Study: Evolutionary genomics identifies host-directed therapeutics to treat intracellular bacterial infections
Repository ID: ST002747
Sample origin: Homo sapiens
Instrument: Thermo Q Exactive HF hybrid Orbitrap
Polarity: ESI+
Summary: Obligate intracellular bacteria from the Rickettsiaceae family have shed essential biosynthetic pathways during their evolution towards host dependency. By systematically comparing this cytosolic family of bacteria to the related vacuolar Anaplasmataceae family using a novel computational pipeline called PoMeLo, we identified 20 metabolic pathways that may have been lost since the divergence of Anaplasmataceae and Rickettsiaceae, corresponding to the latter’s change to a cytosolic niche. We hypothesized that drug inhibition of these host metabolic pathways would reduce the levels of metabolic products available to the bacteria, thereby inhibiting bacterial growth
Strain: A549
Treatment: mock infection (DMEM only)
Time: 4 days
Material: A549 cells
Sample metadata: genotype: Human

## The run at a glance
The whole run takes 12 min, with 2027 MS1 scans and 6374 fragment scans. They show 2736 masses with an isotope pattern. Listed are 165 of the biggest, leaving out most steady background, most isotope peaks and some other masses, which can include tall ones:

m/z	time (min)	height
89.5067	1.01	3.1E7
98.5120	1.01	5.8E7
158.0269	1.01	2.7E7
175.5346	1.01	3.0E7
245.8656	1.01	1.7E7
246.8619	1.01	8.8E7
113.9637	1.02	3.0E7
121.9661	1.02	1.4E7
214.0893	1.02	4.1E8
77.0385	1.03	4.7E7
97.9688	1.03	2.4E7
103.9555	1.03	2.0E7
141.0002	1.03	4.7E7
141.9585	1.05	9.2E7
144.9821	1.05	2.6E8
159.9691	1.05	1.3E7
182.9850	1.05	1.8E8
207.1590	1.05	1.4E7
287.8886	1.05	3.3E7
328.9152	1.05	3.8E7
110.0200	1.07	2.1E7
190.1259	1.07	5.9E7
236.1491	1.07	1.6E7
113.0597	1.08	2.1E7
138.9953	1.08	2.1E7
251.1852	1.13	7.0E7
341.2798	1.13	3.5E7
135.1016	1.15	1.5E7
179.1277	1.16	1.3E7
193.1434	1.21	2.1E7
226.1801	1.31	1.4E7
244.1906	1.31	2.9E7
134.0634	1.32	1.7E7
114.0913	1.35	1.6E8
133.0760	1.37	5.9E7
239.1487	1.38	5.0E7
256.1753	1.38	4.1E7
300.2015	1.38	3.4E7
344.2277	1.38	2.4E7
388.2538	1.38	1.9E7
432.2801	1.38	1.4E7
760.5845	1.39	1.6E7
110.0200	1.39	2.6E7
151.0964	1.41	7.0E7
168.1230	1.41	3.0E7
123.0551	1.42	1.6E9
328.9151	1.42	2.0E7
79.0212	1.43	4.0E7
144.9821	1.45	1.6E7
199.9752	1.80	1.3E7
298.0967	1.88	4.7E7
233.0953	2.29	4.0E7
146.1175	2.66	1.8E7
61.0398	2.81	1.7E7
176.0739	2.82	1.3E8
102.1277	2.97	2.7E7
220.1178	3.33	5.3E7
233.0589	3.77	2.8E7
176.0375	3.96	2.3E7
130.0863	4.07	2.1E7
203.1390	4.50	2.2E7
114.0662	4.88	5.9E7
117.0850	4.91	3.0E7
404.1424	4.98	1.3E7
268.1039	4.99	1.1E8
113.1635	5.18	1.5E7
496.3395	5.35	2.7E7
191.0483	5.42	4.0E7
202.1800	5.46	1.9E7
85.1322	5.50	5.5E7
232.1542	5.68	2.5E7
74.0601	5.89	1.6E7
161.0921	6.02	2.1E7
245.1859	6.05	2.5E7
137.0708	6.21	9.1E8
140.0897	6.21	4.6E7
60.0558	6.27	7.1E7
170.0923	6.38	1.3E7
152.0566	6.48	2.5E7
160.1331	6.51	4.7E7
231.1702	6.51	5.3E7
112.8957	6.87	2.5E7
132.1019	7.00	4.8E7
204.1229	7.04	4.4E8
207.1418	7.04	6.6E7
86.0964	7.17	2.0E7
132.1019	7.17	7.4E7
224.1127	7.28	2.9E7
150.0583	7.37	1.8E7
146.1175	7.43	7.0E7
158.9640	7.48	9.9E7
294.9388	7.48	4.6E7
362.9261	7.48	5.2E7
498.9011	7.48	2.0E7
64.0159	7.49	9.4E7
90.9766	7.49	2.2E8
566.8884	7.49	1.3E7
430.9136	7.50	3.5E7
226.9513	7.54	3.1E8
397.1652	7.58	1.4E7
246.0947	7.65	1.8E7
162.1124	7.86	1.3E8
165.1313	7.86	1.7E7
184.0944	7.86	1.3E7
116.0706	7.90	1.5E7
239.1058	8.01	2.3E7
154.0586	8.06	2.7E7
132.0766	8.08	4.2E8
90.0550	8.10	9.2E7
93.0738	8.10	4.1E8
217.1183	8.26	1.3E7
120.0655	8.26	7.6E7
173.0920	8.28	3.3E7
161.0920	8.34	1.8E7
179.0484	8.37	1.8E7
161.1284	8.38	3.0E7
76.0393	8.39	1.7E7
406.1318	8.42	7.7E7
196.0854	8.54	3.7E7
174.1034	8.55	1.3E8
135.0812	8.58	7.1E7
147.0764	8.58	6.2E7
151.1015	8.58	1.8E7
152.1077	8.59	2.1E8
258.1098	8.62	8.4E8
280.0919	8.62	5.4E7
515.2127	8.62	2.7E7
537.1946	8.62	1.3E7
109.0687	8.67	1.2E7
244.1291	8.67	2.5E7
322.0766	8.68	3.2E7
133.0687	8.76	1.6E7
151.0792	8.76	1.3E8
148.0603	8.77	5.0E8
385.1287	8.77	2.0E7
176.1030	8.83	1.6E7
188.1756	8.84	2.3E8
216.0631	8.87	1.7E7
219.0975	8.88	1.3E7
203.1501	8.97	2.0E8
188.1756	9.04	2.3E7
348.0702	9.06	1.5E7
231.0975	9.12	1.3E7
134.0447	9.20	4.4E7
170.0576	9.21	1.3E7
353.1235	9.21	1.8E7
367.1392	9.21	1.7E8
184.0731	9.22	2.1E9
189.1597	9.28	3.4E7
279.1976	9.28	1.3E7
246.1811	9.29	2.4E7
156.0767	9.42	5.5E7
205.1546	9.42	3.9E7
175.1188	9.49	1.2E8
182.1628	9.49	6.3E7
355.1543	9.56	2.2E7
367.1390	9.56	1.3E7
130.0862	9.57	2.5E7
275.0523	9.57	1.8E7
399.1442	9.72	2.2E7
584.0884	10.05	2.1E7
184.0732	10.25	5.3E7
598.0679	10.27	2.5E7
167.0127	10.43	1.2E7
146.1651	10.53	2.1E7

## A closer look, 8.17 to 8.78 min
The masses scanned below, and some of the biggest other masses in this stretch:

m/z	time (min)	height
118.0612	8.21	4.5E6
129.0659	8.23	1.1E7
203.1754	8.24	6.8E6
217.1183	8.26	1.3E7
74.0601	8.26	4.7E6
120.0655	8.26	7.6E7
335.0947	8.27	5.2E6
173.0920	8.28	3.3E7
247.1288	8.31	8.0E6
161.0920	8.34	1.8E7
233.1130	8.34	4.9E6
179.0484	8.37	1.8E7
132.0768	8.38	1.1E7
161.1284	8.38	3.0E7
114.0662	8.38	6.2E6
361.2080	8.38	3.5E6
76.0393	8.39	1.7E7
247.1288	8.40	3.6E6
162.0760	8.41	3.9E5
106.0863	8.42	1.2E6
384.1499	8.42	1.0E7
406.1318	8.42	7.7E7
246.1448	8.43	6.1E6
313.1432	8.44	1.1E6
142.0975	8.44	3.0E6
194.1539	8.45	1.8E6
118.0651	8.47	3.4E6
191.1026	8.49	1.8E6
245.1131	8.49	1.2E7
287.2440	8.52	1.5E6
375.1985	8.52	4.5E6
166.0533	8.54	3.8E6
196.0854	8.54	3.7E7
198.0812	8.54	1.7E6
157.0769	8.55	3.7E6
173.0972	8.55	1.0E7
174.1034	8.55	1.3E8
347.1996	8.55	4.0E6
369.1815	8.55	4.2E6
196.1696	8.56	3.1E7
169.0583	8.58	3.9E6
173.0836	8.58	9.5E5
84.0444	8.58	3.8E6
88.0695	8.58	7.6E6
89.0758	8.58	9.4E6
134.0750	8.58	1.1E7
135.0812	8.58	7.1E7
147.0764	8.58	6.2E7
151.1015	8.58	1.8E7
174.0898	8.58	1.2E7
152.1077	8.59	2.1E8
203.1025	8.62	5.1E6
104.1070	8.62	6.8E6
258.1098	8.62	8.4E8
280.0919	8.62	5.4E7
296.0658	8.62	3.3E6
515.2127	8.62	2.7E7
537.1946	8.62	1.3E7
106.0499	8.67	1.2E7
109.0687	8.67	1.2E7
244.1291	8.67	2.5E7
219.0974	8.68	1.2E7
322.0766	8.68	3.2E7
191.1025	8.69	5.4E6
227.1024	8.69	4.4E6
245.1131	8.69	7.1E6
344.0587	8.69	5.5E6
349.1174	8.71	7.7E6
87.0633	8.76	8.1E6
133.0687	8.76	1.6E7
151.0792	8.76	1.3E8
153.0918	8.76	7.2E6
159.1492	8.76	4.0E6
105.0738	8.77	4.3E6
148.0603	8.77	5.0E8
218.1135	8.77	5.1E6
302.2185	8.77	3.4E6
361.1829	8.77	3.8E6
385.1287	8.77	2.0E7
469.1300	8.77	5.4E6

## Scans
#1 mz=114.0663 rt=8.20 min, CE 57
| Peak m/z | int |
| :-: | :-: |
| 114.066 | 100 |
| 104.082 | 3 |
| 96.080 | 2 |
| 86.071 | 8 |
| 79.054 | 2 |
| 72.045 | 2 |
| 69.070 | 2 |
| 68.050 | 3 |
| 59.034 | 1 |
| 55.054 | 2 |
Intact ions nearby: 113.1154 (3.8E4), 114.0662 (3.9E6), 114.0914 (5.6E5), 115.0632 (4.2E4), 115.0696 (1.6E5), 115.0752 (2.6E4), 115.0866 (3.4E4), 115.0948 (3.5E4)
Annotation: [M+H]+ of C4H7N3O; a weak lead is Creatinine, CN1CC(=O)NC1=N or something close to it.

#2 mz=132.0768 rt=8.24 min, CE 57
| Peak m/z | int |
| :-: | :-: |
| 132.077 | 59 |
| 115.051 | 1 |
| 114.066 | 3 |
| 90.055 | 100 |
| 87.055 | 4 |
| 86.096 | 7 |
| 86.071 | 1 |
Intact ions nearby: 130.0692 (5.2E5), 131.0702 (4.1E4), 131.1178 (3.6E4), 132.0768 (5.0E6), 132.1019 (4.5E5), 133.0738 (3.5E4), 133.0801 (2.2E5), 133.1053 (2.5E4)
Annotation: [M+H]+ of C4H9N3O2, probably Creatine, CN(CC(=O)O)C(=N)N. Estimated probability 0.88.
Structure candidates for C4H9N3O2 [M+H]+, most likely first:
  Creatine, CN(CC(=O)O)C(=N)N: 88%
  other: 12%
Peaks:
  90.055 = C3H8NO2+ (loss of CH2N2)
  132.077 = C4H10N3O2+ (precursor)

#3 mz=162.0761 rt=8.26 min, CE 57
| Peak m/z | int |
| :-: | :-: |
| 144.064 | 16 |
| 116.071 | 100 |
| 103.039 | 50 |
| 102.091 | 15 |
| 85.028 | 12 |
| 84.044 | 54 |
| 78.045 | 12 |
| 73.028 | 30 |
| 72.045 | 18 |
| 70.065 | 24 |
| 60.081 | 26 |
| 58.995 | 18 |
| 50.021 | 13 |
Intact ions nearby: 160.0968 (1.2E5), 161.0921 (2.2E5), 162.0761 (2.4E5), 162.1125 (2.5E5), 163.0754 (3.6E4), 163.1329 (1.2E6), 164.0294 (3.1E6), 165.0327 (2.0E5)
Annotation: Ion C6H12NO4+, likely [M+H]+ of C6H11NO4; structure open. Estimated probability 0.89. The spectrum may be mixed.
Peaks:
  60.081 = C3H10N+
  70.065 = C4H8N+ (loss of C2H4O4)
  72.045 = C3H6NO+ (loss of C3H6O3)
  73.028 = C3H5O2+ (loss of C3H7NO2)
  84.044 = C4H6NO+ (loss of C2H6O3)
  85.028 = C4H5O2+ (loss of C2H7NO2)
  103.039 = C4H7O3+ (loss of C2H5NO)
  116.071 = C5H10NO2+ (loss of CH2O2)

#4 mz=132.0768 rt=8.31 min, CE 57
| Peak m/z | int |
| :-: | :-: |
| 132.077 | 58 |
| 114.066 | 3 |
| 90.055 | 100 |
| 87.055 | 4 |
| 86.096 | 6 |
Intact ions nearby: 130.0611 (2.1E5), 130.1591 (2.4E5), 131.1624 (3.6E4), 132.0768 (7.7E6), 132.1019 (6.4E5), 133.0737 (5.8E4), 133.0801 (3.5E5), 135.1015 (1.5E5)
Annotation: [M+H]+ of C4H9N3O2, probably Creatine, CN(CC(=O)O)C(=N)N. Estimated probability 0.88. Likely class: Carboxylic acids and derivatives.
Structure candidates for C4H9N3O2 [M+H]+, most likely first:
  Creatine, CN(CC(=O)O)C(=N)N: 88%
  other: 12%
Peaks:
  90.055 = C3H8NO2+ (loss of CH2N2)
  132.077 = C4H10N3O2+ (precursor)

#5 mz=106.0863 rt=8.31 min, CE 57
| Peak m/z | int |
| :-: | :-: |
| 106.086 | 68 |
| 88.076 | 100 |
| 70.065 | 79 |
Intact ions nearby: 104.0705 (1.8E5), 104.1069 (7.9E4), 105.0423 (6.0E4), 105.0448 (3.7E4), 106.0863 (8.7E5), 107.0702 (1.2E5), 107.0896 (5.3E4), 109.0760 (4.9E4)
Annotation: Likely Diethanolamine, OCCNCCO or a close isomer (C4H11NO2, [M+H]+). Estimated probability 0.84. Likely class: Organonitrogen compounds.
Structure candidates for C4H11NO2 [M+H]+, most likely first:
  Diethanolamine, OCCNCCO: 48%
  other: 52%
Peaks:
  70.065 = C4H8N+ (loss of 2 H2O)
  88.076 = C4H10NO+ (loss of H2O)
  106.086 = C4H12NO2+ (precursor)

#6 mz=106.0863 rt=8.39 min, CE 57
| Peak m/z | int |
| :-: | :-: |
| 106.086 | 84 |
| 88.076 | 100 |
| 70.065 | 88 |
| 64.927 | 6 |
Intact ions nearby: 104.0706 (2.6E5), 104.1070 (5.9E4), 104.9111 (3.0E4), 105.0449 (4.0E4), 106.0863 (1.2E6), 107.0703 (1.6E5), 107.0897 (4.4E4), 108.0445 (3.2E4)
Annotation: [M+H]+ of C4H11NO2, probably Diethanolamine, OCCNCCO. Estimated probability 0.87. Likely class: Organonitrogen compounds.
Structure candidates for C4H11NO2 [M+H]+, most likely first:
  Diethanolamine, OCCNCCO: 87%
  other: 13%
Peaks:
  70.065 = C4H8N+ (loss of 2 H2O)
  88.076 = C4H10NO+ (loss of H2O)
  106.086 = C4H12NO2+ (precursor)

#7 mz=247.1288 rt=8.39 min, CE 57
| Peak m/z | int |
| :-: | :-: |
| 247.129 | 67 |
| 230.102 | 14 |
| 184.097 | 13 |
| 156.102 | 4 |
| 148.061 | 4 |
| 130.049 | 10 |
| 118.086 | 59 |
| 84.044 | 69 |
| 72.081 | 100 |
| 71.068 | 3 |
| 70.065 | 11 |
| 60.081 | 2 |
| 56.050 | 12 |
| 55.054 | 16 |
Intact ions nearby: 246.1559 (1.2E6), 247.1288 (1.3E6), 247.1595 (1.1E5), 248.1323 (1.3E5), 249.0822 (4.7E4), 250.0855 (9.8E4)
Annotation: [M+H]+ of C10H18N2O5, probably gamma-glutamylvaline, CC(C)C(NC(=O)CCC(N)C(=O)O)C(=O)O. Estimated probability 0.71. Likely class: Carboxylic acids and derivatives.
Structure candidates for C10H18N2O5 [M+H]+, most likely first:
  gamma-glutamylvaline, CC(C)C(NC(=O)CCC(N)C(=O)O)C(=O)O: 71%
  2-amino-5-[[(1S)-1-carboxybutyl]amino]-5-oxopentanoic acid, CCCC(NC(=O)CCC(N)C(=O)O)C(=O)O: 4%
  other: 25%
Peaks:
  55.054 = C4H7+
  56.050 = C3H6N+
  70.065 = C4H8N+
  72.081 = C4H10N+ valine immonium
  84.044 = C4H6NO+
  118.086 = C5H12NO2+ (piece *NC(C(=O)O)C(C)C)
  130.049 = C5H8NO3+ (piece *C(=O)CCC(N)C(=O)O)
  148.061 = C5H10NO4+ (loss of C5H9NO)
  184.097 = C9H14NO3+ (loss of CH5NO2)
  230.102 = C10H16NO5+ (loss of NH3)
  247.129 = C10H19N2O5+ (precursor)

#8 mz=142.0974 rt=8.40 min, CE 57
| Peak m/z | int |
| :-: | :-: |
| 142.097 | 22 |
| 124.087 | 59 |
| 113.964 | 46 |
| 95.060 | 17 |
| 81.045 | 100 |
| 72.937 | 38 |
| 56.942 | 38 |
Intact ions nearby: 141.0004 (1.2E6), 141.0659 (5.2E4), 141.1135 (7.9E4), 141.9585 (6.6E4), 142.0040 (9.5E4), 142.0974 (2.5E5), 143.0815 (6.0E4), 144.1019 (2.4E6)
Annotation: Tentatively Histidinol, NC(CO)Cc1c[nH]cn1 (C6H11N3O, [M+H]+). This spectrum alone may not be enough to confirm it. Estimated probability 0.60.
Structure candidates for C6H11N3O [M+H]+, most likely first:
  Histidinol, NC(CO)Cc1c[nH]cn1: 60%
  other: 40%
Peaks:
  81.045 = C4H5N2+ (loss of C2H7NO)
  95.060 = C5H7N2+ (loss of CH5NO)
  124.087 = C6H10N3+ (loss of H2O)
  142.097 = C6H12N3O+ (precursor)

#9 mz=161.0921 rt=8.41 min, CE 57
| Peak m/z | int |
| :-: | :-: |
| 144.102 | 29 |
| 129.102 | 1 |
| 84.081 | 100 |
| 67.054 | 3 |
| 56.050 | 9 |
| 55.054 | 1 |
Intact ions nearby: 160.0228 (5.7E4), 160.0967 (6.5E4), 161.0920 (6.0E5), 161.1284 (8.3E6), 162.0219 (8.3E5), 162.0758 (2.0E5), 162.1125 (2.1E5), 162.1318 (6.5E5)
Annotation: [M+H]+ of C6H12N2O3; a weak lead is alanyl-L-alanine, CC(N)C(=O)NC(C)C(=O)O or something close to it. Estimated probability 0.57. Likely class: Carboxylic acids and derivatives. The spectrum may be mixed.
Structure candidates for C6H12N2O3 [M+H]+, most likely first:
  alanyl-L-alanine, CC(N)C(=O)NC(C)C(=O)O: 48%
  other: 52%
Peaks:
  56.050 = C3H6N+
  84.081 = C5H10N+ (loss of CH3NO3)

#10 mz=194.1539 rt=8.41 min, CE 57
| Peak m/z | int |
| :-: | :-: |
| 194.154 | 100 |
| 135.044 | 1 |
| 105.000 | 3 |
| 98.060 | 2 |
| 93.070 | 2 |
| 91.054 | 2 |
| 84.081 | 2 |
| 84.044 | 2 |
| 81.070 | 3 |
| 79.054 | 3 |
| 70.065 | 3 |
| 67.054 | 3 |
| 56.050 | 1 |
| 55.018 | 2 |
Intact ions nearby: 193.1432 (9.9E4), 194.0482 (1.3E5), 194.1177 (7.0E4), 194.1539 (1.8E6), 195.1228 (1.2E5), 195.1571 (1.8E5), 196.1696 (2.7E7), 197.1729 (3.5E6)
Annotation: Ion C12H20NO+, likely [M+H]+ of C12H19NO; structure open. Estimated probability 0.84.
Structure candidates for C12H19NO [M+H]+, most likely first:
  1-azatricyclo[7.3.1.05,13]tridecan-2-one, O=C1CCC2CCCC3CCCN1C32: 15%
  4-methyl-9-azatricyclo[7.3.0.03,5]dodecan-8-one, CC1C2CCC(=O)N3CCCC3CC12: 6%
  C=CCC1CCCC(=O)N2CCCC12: 5%
  other: 74%
Peaks:
  55.018 = C3H3O+
  56.050 = C3H6N+
  67.054 = C5H7+
  70.065 = C4H8N+
  79.054 = C6H7+
  81.070 = C6H9+
  84.044 = C4H6NO+
  84.081 = C5H10N+
  91.054 = C7H7+
  93.070 = C7H9+
  98.060 = C5H8NO+ (loss of C7H12)
  194.154 = C12H20NO+ (precursor)

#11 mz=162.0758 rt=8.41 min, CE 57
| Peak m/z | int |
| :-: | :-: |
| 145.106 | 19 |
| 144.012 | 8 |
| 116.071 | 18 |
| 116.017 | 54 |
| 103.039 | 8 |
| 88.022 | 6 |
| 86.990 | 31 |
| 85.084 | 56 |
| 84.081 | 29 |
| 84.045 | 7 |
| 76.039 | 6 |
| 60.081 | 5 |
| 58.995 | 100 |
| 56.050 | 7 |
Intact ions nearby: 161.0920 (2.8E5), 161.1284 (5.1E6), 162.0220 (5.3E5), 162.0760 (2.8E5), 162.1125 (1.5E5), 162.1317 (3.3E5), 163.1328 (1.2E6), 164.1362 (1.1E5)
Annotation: Ion formula C6H12NO4+; adduct and structure open. A better scan would help confirm this. Some main peaks are unassigned, so the spectrum may be mixed. The spectrum may be mixed.

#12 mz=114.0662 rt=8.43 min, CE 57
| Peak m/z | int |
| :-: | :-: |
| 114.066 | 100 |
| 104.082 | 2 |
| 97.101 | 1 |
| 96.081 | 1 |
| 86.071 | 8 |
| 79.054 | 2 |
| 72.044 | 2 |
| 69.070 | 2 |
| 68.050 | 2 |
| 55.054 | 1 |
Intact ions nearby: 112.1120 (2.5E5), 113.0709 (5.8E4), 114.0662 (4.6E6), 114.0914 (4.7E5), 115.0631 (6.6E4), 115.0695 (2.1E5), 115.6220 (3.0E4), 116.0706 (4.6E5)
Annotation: [M+H]+ of C4H7N3O; a weak lead is Creatinine, CN1CC(=O)NC1=N or something close to it.

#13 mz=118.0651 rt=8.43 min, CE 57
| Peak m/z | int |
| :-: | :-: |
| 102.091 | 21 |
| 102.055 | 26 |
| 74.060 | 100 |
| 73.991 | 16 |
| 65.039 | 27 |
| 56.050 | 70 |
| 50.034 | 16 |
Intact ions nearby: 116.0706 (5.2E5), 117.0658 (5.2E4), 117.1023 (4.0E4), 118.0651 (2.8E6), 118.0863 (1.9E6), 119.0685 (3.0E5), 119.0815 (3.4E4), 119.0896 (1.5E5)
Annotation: Ion formula C8H8N+; adduct and structure open. A better scan would help confirm this. Some main peaks are unassigned, so the spectrum may be mixed.

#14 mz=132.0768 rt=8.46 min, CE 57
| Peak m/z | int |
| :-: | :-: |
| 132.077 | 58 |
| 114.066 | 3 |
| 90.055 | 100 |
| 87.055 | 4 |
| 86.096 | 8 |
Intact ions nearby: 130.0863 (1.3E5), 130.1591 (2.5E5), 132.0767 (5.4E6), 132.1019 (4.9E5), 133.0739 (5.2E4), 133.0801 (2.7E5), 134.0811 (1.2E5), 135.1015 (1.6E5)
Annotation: [M+H]+ of C4H9N3O2, probably Creatine, CN(CC(=O)O)C(=N)N. Estimated probability 0.88. Likely class: Carboxylic acids and derivatives.
Structure candidates for C4H9N3O2 [M+H]+, most likely first:
  Creatine, CN(CC(=O)O)C(=N)N: 88%
  other: 12%
Peaks:
  90.055 = C3H8NO2+ (loss of CH2N2)
  132.077 = C4H10N3O2+ (precursor)

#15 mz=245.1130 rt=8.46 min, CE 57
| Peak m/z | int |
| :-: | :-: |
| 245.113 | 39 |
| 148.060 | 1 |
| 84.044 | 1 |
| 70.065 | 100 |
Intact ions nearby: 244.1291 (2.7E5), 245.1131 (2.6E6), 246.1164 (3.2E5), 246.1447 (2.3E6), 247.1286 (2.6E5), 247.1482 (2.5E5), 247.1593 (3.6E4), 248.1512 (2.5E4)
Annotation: Likely Prolylglutamic acid, O=C(O)CCC(NC(=O)C1CCCN1)C(=O)O or a close isomer (C10H16N2O5, [M+H]+). Estimated probability 0.75. Likely class: Carboxylic acids and derivatives.
Peaks:
  70.065 = C4H8N+
  245.113 = C10H17N2O5+ (precursor)

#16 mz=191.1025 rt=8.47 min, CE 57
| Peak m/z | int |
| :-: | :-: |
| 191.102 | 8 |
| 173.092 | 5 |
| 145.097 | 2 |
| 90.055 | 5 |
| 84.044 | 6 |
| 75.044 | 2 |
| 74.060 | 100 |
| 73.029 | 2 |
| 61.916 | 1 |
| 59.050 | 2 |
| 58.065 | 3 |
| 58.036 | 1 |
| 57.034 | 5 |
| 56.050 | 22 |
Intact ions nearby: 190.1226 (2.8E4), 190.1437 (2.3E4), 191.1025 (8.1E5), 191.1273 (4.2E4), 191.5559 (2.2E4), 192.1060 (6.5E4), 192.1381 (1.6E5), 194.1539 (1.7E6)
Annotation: [M+H]+ of C7H14N2O4; a weak lead is H-thr-ala-oh, CC(NC(=O)C(N)C(C)O)C(=O)O or something close to it. Estimated probability 0.65. Likely class: Carboxylic acids and derivatives.
Peaks:
  56.050 = C3H6N+
  57.034 = C3H5O+
  74.060 = C3H8NO+
  84.044 = C4H6NO+
  90.055 = C3H8NO2+
  173.092 = C7H13N2O3+ (loss of H2O)
  191.102 = C7H15N2O4+ (precursor)

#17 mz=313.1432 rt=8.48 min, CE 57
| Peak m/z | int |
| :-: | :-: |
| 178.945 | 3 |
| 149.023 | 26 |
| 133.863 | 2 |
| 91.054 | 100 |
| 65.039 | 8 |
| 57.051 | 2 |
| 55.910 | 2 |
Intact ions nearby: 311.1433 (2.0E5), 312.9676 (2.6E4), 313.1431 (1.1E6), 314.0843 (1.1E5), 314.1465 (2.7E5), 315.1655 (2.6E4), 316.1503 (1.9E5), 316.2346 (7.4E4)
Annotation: Likely Benzyl butyl phthalate, CCCCOC(=O)c1ccccc1C(=O)OCc1ccccc1 or a close isomer (C19H20O4, [M+H]+). Estimated probability 0.85.
Peaks:
  65.039 = C5H5+
  91.054 = C7H7+
  149.023 = C8H5O3+

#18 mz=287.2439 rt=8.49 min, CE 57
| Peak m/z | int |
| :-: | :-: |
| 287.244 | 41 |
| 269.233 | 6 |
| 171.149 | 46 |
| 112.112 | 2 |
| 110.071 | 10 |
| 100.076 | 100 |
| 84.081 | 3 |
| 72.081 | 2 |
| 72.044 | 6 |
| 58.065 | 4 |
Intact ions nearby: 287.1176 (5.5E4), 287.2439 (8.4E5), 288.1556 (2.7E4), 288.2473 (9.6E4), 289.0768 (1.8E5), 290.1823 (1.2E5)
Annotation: [M+H]+ of C14H30N4O2, probably N1,N12-Diacetylspermine, CC(=O)NCCCNCCCCNCCCNC(C)=O. Estimated probability 0.72. Likely class: Carboximidic acids and derivatives.
Structure candidates for C14H30N4O2 [M+H]+, most likely first:
  N1,N12-Diacetylspermine, CC(=O)NCCCNCCCCNCCCNC(C)=O: 72%
  other: 28%
Peaks:
  72.044 = C3H6NO+
  100.076 = C5H10NO+ (piece *CCCNC(C)=O)
  110.071 = C5H8N3+
  171.149 = C9H19N2O+ (piece *CCCCNCCCNC(C)=O)
  269.233 = C14H29N4O+ (loss of H2O)
  287.244 = C14H31N4O2+ (precursor)

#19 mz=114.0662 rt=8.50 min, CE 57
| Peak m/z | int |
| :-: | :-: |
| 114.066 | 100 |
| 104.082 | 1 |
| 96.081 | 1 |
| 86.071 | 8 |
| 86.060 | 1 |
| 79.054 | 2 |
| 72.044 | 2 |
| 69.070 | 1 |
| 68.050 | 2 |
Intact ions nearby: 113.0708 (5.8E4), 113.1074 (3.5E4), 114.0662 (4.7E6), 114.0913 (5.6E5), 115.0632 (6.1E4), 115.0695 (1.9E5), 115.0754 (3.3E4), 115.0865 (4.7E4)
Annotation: [M+H]+ of C4H7N3O; a weak lead is Creatinine, CN1CC(=O)NC1=N or something close to it. Estimated probability 0.52. Likely class: Carboxylic acids and derivatives.
Structure candidates, most likely first:
  Creatinine, CN1CC(=O)NC1=N as [M+H]+: 46%
  Creatine, CN(CC(=O)O)C(=N)N as [M+H-H2O]+: 7%
  other: 47%
Peaks:
  72.044 = C3H6NO+ (loss of CH2N2)
  86.071 = C3H8N3+ (loss of CO)
  114.066 = C4H8N3O+ (precursor)

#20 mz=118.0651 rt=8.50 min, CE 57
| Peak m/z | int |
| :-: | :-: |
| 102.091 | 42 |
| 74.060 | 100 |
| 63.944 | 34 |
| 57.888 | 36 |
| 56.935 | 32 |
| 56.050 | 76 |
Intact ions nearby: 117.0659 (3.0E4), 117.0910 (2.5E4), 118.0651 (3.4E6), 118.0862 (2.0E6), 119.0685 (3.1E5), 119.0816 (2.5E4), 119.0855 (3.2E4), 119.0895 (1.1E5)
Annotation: Ion formula C8H8N+; adduct and structure open. A better scan would help confirm this. Some main peaks are unassigned, so the spectrum may be mixed.

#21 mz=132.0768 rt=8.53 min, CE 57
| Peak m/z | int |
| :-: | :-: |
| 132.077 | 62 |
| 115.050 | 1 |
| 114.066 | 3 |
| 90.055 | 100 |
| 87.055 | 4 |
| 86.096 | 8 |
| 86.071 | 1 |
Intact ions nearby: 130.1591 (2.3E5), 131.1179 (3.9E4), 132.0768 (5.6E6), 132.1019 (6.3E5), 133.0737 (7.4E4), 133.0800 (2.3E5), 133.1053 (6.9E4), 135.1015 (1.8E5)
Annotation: [M+H]+ of C4H9N3O2, probably Creatine, CN(CC(=O)O)C(=N)N. Estimated probability 0.88. Likely class: Carboxylic acids and derivatives.
Structure candidates for C4H9N3O2 [M+H]+, most likely first:
  Creatine, CN(CC(=O)O)C(=N)N: 88%
  other: 12%
Peaks:
  87.055 = C3H7N2O+ (loss of CH3NO)
  90.055 = C3H8NO2+ (loss of CH2N2)
  132.077 = C4H10N3O2+ (precursor)

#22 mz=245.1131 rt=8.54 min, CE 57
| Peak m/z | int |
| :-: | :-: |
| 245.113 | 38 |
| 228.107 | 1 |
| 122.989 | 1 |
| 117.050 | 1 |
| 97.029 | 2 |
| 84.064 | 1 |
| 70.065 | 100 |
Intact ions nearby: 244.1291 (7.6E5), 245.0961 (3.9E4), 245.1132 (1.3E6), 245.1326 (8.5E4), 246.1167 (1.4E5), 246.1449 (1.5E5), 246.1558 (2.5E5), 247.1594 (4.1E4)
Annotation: Ion formula probably C10H17N2O5+. Estimated probability 0.72. Likely class: Carboxylic acids and derivatives.
Structure candidates for C10H16N2O5 [M+H]+, most likely first:
  Prolylglutamic acid, O=C(O)CCC(NC(=O)C1CCCN1)C(=O)O: 24%
  other: 76%
Peaks:
  70.065 = C4H8N+
  245.113 = C10H17N2O5+ (precursor)

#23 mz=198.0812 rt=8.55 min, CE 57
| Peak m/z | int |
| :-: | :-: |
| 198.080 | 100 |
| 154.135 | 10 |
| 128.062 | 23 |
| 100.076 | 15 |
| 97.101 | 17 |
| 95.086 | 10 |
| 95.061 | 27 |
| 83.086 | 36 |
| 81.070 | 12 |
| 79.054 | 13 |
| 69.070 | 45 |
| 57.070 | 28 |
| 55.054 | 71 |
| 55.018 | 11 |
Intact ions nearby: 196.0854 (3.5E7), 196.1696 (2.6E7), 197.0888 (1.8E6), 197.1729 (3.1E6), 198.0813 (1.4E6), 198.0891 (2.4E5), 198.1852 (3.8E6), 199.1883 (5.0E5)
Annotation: Fragments with one fitting formula: 95.086 C7H11+, 95.061 C5H7N2+, 83.086 C6H11+, 81.070 C6H9+, 79.054 C6H7+, 69.070 C5H9+, 57.070 C4H9+, 55.054 C4H7+. The spectrum may be mixed.

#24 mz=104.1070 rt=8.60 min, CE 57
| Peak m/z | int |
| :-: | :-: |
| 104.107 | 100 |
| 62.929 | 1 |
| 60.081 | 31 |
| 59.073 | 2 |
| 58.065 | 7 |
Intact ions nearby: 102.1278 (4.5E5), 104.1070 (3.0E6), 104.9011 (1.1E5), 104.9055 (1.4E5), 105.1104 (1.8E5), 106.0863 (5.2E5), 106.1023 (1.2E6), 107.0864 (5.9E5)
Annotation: Ion formula C5H14NO+; adduct and structure open. May be an in-source fragment. Estimated probability 1.00.
Peaks:
  58.065 = C3H8N+ (loss of C2H6O)
  60.081 = C3H10N+ (loss of C2H4O)
  104.107 = C5H14NO+ (precursor)

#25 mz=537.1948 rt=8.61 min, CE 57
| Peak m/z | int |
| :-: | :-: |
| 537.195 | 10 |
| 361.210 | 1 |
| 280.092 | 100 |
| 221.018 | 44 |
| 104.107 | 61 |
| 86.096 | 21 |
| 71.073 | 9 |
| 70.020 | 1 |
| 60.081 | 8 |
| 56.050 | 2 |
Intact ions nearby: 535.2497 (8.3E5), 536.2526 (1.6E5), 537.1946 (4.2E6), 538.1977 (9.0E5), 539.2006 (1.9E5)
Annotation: Ion formula C16H40N2NaO12P2+; adduct and structure open. Estimated probability 0.97. Likely class: Glycerophospholipids.
Peaks:
  60.081 = C3H10N+
  86.096 = C5H12N+
  104.107 = C5H14NO+
  280.092 = C8H20NNaO6P+
  537.195 = C16H40N2NaO12P2+ (precursor)

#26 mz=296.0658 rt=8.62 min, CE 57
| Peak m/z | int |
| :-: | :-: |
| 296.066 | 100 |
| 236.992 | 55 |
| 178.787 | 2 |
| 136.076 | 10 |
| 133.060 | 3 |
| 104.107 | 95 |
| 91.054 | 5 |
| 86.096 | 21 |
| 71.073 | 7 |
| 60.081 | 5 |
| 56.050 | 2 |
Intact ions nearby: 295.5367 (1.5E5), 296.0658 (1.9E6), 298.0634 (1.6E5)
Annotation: Glycero-3-phosphocholine, C[N+](C)(C)CCOP(=O)([O-])OCC(O)CO; C8H20NO6P, [M+K]+. No standard was run. Estimated probability 0.94. Likely class: Glycerophospholipids.
Structure candidates for C8H20NO6P [M+K]+, most likely first:
  Glycero-3-phosphocholine, C[N+](C)(C)CCOP(=O)([O-])OCC(O)CO: 94%
  other: 6%
Peaks:
  60.081 = C3H10N+ protonated trimethylamine
  86.096 = C5H12N+
  91.054 = C7H7+
  104.107 = C5H14NO+ choline
  136.076 = C8H10NO+
  236.992 = C5H11KO6P+ (piece *CCOP(=O)([O-])OCC(O)CO)
  296.066 = C8H20KNO6P+ (precursor)

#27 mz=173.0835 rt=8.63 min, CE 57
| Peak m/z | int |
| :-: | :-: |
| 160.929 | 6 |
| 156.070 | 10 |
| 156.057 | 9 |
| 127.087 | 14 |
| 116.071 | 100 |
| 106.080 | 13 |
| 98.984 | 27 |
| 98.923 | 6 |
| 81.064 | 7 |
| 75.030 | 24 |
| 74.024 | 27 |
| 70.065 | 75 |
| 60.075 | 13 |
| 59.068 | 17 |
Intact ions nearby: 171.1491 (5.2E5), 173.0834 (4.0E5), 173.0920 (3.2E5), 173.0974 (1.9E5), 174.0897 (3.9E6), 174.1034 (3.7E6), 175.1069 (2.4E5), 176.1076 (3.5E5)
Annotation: Fragments with one fitting formula: 70.065 C4H8N+. Commonly read as 70.065 (proline immonium), though other structures fit. The spectrum may be mixed.

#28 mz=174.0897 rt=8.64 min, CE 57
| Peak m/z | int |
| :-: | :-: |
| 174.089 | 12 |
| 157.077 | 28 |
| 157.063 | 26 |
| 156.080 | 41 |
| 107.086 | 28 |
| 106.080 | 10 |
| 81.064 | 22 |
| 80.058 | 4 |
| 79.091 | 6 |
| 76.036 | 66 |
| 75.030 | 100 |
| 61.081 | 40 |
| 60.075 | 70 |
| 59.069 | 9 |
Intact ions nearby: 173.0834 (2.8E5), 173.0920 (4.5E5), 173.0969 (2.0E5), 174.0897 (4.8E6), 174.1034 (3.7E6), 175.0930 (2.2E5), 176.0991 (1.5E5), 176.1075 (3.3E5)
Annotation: Losses from the precursor: NH3 to 157.063, H2O to 156.080.

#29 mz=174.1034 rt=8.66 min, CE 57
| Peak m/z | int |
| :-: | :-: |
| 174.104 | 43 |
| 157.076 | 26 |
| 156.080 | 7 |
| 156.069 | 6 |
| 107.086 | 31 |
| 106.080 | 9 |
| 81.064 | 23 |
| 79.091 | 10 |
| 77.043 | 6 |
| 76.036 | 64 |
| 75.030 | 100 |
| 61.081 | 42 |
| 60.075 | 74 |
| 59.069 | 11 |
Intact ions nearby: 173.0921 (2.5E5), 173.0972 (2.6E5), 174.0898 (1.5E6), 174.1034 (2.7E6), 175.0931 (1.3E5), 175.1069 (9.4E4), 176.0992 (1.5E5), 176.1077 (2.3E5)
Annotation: Losses from the precursor: NH3 to 157.076. Fragments with one fitting formula: 157.076 C10H9N2+.

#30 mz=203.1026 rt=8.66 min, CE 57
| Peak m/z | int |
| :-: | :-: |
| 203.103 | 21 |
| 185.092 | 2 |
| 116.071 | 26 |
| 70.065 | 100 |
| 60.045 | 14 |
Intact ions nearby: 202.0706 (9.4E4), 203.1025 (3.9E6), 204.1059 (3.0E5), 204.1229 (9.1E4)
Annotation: Likely Ser-Pro, NC(CO)C(=O)N1CCCC1C(=O)O or a close isomer (C8H14N2O4, [M+H]+). Estimated probability 0.70. Likely class: Carboxylic acids and derivatives.
Peaks:
  60.045 = C2H6NO+
  70.065 = C4H8N+
  116.071 = C5H10NO2+ (loss of C3H5NO2)
  203.103 = C8H15N2O4+ (precursor)

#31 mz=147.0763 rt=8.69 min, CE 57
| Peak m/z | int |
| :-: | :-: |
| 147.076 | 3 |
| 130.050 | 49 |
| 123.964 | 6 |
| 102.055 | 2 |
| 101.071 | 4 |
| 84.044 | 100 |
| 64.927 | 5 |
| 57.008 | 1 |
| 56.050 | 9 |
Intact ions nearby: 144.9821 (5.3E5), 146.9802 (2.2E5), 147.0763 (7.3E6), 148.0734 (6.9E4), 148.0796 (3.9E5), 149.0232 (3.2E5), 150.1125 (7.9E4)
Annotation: [M+H]+, C5H10N2O3, N=C(O)CCC(N)C(=O)O, Glutamine [level 2]. (Organic acids and derivatives / Carboxylic acids and derivatives).
Peaks:
  56.050 = C3H6N+ (loss of C2H5NO3)
  84.044 = C4H6NO+ (loss of CH5NO2)
  101.071 = C4H9N2O+ (loss of CH2O2)
  102.055 = C4H8NO2+ (loss of CH3NO)
  130.050 = C5H8NO3+ (loss of NH3)
  147.076 = C5H11N2O3+ (precursor)

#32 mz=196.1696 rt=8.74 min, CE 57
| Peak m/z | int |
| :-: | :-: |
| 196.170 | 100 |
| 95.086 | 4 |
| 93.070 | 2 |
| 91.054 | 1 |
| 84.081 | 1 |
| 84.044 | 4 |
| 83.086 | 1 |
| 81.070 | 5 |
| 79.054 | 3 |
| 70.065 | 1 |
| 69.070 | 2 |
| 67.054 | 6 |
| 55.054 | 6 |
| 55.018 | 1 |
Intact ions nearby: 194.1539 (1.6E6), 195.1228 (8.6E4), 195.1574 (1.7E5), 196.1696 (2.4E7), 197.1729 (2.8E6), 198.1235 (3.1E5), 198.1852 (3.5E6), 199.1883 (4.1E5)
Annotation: Ion C12H22NO+, likely [M+H]+ of C12H21NO; structure open. Estimated probability 0.75.
Structure candidates for C12H21NO [M+H]+, most likely first:
  5-[(E)-oct-1-enyl]pyrrolidin-2-one, CCCCCCC=CC1CCC(=O)N1: 17%
  other: 83%
Peaks:
  55.018 = C3H3O+
  55.054 = C4H7+
  67.054 = C5H7+
  69.070 = C5H9+
  70.065 = C4H8N+
  79.054 = C6H7+
  81.070 = C6H9+
  83.086 = C6H11+
  84.044 = C4H6NO+
  84.081 = C5H10N+
  91.054 = C7H7+
  93.070 = C7H9+
  95.086 = C7H11+
  196.170 = C12H22NO+ (precursor)

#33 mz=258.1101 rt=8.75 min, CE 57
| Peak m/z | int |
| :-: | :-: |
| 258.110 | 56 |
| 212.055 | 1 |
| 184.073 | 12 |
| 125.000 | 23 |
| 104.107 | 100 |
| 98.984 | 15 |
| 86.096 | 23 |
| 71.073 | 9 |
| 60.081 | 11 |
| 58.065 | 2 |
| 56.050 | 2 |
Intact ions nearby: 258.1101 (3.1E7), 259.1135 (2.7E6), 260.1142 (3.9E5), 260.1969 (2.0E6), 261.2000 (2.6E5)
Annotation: Appears at about the same time as scan 26, and together they fit one molecule, C8H20NO6P, as [M+K]+ there and [M+H]+ here. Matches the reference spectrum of Glycero-3-phosphocholine. Formula C8H20NO6P, ion [M+H]+, structure C[N+](C)(C)CCOP(=O)([O-])OCC(O)CO. (Lipids and lipid-like molecules > Glycerophospholipids).
Peaks:
  56.050 = C3H6N+
  58.065 = C3H8N+
  60.081 = C3H10N+
  86.096 = C5H12N+
  98.984 = H4O4P+
  104.107 = C5H14NO+
  125.000 = C2H6O4P+
  184.073 = C5H15NO4P+ (loss of C3H6O2)
  258.110 = C8H21NO6P+ (precursor)

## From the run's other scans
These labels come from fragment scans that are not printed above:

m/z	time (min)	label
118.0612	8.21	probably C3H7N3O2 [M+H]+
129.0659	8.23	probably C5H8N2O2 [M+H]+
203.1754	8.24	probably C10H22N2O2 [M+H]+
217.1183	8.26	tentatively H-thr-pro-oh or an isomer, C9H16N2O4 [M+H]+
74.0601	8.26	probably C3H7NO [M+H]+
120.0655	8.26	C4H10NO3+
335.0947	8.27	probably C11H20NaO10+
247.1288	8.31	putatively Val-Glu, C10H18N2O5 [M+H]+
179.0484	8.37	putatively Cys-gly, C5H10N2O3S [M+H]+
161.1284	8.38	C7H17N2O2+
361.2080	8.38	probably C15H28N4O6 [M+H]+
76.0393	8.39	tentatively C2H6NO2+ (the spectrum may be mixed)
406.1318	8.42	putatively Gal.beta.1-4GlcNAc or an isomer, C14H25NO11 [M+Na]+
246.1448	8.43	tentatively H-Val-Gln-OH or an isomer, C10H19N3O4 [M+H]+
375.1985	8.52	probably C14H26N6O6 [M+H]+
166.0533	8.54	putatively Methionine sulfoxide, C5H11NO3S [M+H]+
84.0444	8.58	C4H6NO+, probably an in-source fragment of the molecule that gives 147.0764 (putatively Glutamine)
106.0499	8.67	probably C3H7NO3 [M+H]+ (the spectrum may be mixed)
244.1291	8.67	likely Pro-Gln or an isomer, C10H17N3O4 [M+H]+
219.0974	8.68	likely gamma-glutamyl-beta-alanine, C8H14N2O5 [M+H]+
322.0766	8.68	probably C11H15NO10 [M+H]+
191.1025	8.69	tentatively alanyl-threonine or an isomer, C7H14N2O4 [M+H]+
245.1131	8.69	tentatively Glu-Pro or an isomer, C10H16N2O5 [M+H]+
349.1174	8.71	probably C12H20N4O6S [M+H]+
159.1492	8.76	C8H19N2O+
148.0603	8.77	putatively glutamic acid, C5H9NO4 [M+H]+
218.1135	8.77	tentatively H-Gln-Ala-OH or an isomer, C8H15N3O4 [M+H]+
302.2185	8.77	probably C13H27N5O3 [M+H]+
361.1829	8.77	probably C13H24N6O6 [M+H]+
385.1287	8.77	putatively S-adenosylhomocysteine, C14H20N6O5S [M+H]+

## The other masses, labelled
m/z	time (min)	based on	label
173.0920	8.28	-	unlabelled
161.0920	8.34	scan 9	tentatively alanyl-L-alanine or an isomer, C6H12N2O3 [M+H]+ (the spectrum may be mixed)
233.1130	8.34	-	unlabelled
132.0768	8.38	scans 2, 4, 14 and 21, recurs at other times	likely Creatine, C4H9N3O2 [M+H]+ (perhaps background, or a peak's tail)
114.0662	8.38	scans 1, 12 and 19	tentatively Creatinine or an isomer, C4H7N3O [M+H]+
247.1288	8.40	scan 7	likely gamma-glutamylvaline, C10H18N2O5 [M+H]+
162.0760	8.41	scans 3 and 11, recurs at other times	probably C6H11NO4 [M+H]+ (the spectrum may be mixed) (perhaps background, or a peak's tail)
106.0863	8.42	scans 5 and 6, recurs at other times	likely Diethanolamine or an isomer, C4H11NO2 [M+H]+, usually a lab contaminant (perhaps background, or a peak's tail)
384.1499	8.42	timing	probably [M+H]+ of the molecule that gives 406.1318 (putatively Gal.beta.1-4GlcNAc or an isomer)
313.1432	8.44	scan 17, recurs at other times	likely Benzyl butyl phthalate or an isomer, C19H20O4 [M+H]+, usually a lab contaminant (perhaps background, or a peak's tail)
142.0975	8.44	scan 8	tentatively Histidinol, C6H11N3O [M+H]+
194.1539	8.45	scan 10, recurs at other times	probably C12H19NO [M+H]+ (perhaps background, or a peak's tail)
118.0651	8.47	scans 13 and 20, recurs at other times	probably C8H8N+ (the spectrum may be mixed) (perhaps background, or a peak's tail)
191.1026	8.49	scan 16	tentatively H-thr-ala-oh or an isomer, C7H14N2O4 [M+H]+
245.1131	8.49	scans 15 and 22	likely Prolylglutamic acid or an isomer, C10H16N2O5 [M+H]+
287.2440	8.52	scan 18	likely N1,N12-Diacetylspermine, C14H30N4O2 [M+H]+
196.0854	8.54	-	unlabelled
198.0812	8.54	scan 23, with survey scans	probably an isotope peak of 196.0854
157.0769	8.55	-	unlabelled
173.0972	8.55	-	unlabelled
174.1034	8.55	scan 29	unlabelled
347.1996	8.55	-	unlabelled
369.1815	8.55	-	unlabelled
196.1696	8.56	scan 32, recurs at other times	probably C12H21NO [M+H]+ (perhaps background, or a peak's tail)
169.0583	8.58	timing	probably [M+Na]+ of the molecule that gives 147.0764 (putatively Glutamine)
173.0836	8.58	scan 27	unlabelled
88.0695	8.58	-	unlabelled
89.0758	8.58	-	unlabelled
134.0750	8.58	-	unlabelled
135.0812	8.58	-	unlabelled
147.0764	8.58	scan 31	putatively Glutamine, C5H10N2O3 [M+H]+
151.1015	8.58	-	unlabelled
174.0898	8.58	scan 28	unlabelled
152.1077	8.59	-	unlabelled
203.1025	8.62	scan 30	likely Ser-Pro or an isomer, C8H14N2O4 [M+H]+
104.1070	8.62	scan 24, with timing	C5H14NO+, probably an in-source fragment of the molecule that gives 258.1098 (putatively Glycero-3-phosphocholine)
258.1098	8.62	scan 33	putatively Glycero-3-phosphocholine, C8H20NO6P [M+H]+
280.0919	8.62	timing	probably [M+Na]+ of the molecule that gives 258.1098 (putatively Glycero-3-phosphocholine)
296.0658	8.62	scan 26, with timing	probably [M+K]+ of the molecule that gives 258.1098 (putatively Glycero-3-phosphocholine)
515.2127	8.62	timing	probably [2M+H]+ of the molecule that gives 258.1098 (putatively Glycero-3-phosphocholine)
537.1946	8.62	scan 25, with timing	probably [2M+Na]+ of the molecule that gives 258.1098 (putatively Glycero-3-phosphocholine)
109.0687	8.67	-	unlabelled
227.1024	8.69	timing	probably [M+H-NH3]+ of the molecule that gives 244.1291 (likely Pro-Gln or an isomer)
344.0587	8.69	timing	probably [M+Na]+ of the molecule that gives 322.0766 (C11H15NO10)
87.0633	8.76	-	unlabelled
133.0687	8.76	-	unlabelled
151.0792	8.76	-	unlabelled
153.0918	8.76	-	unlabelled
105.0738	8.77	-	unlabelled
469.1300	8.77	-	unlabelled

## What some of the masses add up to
- At 8.42 min, 2 masses probably come from one molecule, putatively Gal.beta.1-4GlcNAc or an isomer (C14H25NO11): 406.1318 [M+Na]+ and 384.1499 [M+H]+.
- At 8.58 min, 3 masses probably come from one molecule, putatively Glutamine (C5H10N2O3): 147.0764 [M+H]+, 169.0583 [M+Na]+ and 84.0444 fragment.
- At 8.62 min, 6 masses probably come from one molecule, putatively Glycero-3-phosphocholine (C8H20NO6P): 258.1098 [M+H]+, 280.0919 [M+Na]+, 296.0658 [M+K]+, 515.2127 [2M+H]+, 537.1946 [2M+Na]+ and 104.1070 fragment.
- At 8.67 min, 2 masses probably come from one molecule, likely Pro-Gln or an isomer (C10H17N3O4): 244.1291 [M+H]+ and 227.1024 [M+H-NH3]+.
- At 8.68 min, 2 masses probably come from one molecule, C11H15NO10: 322.0766 [M+H]+ and 344.0587 [M+Na]+.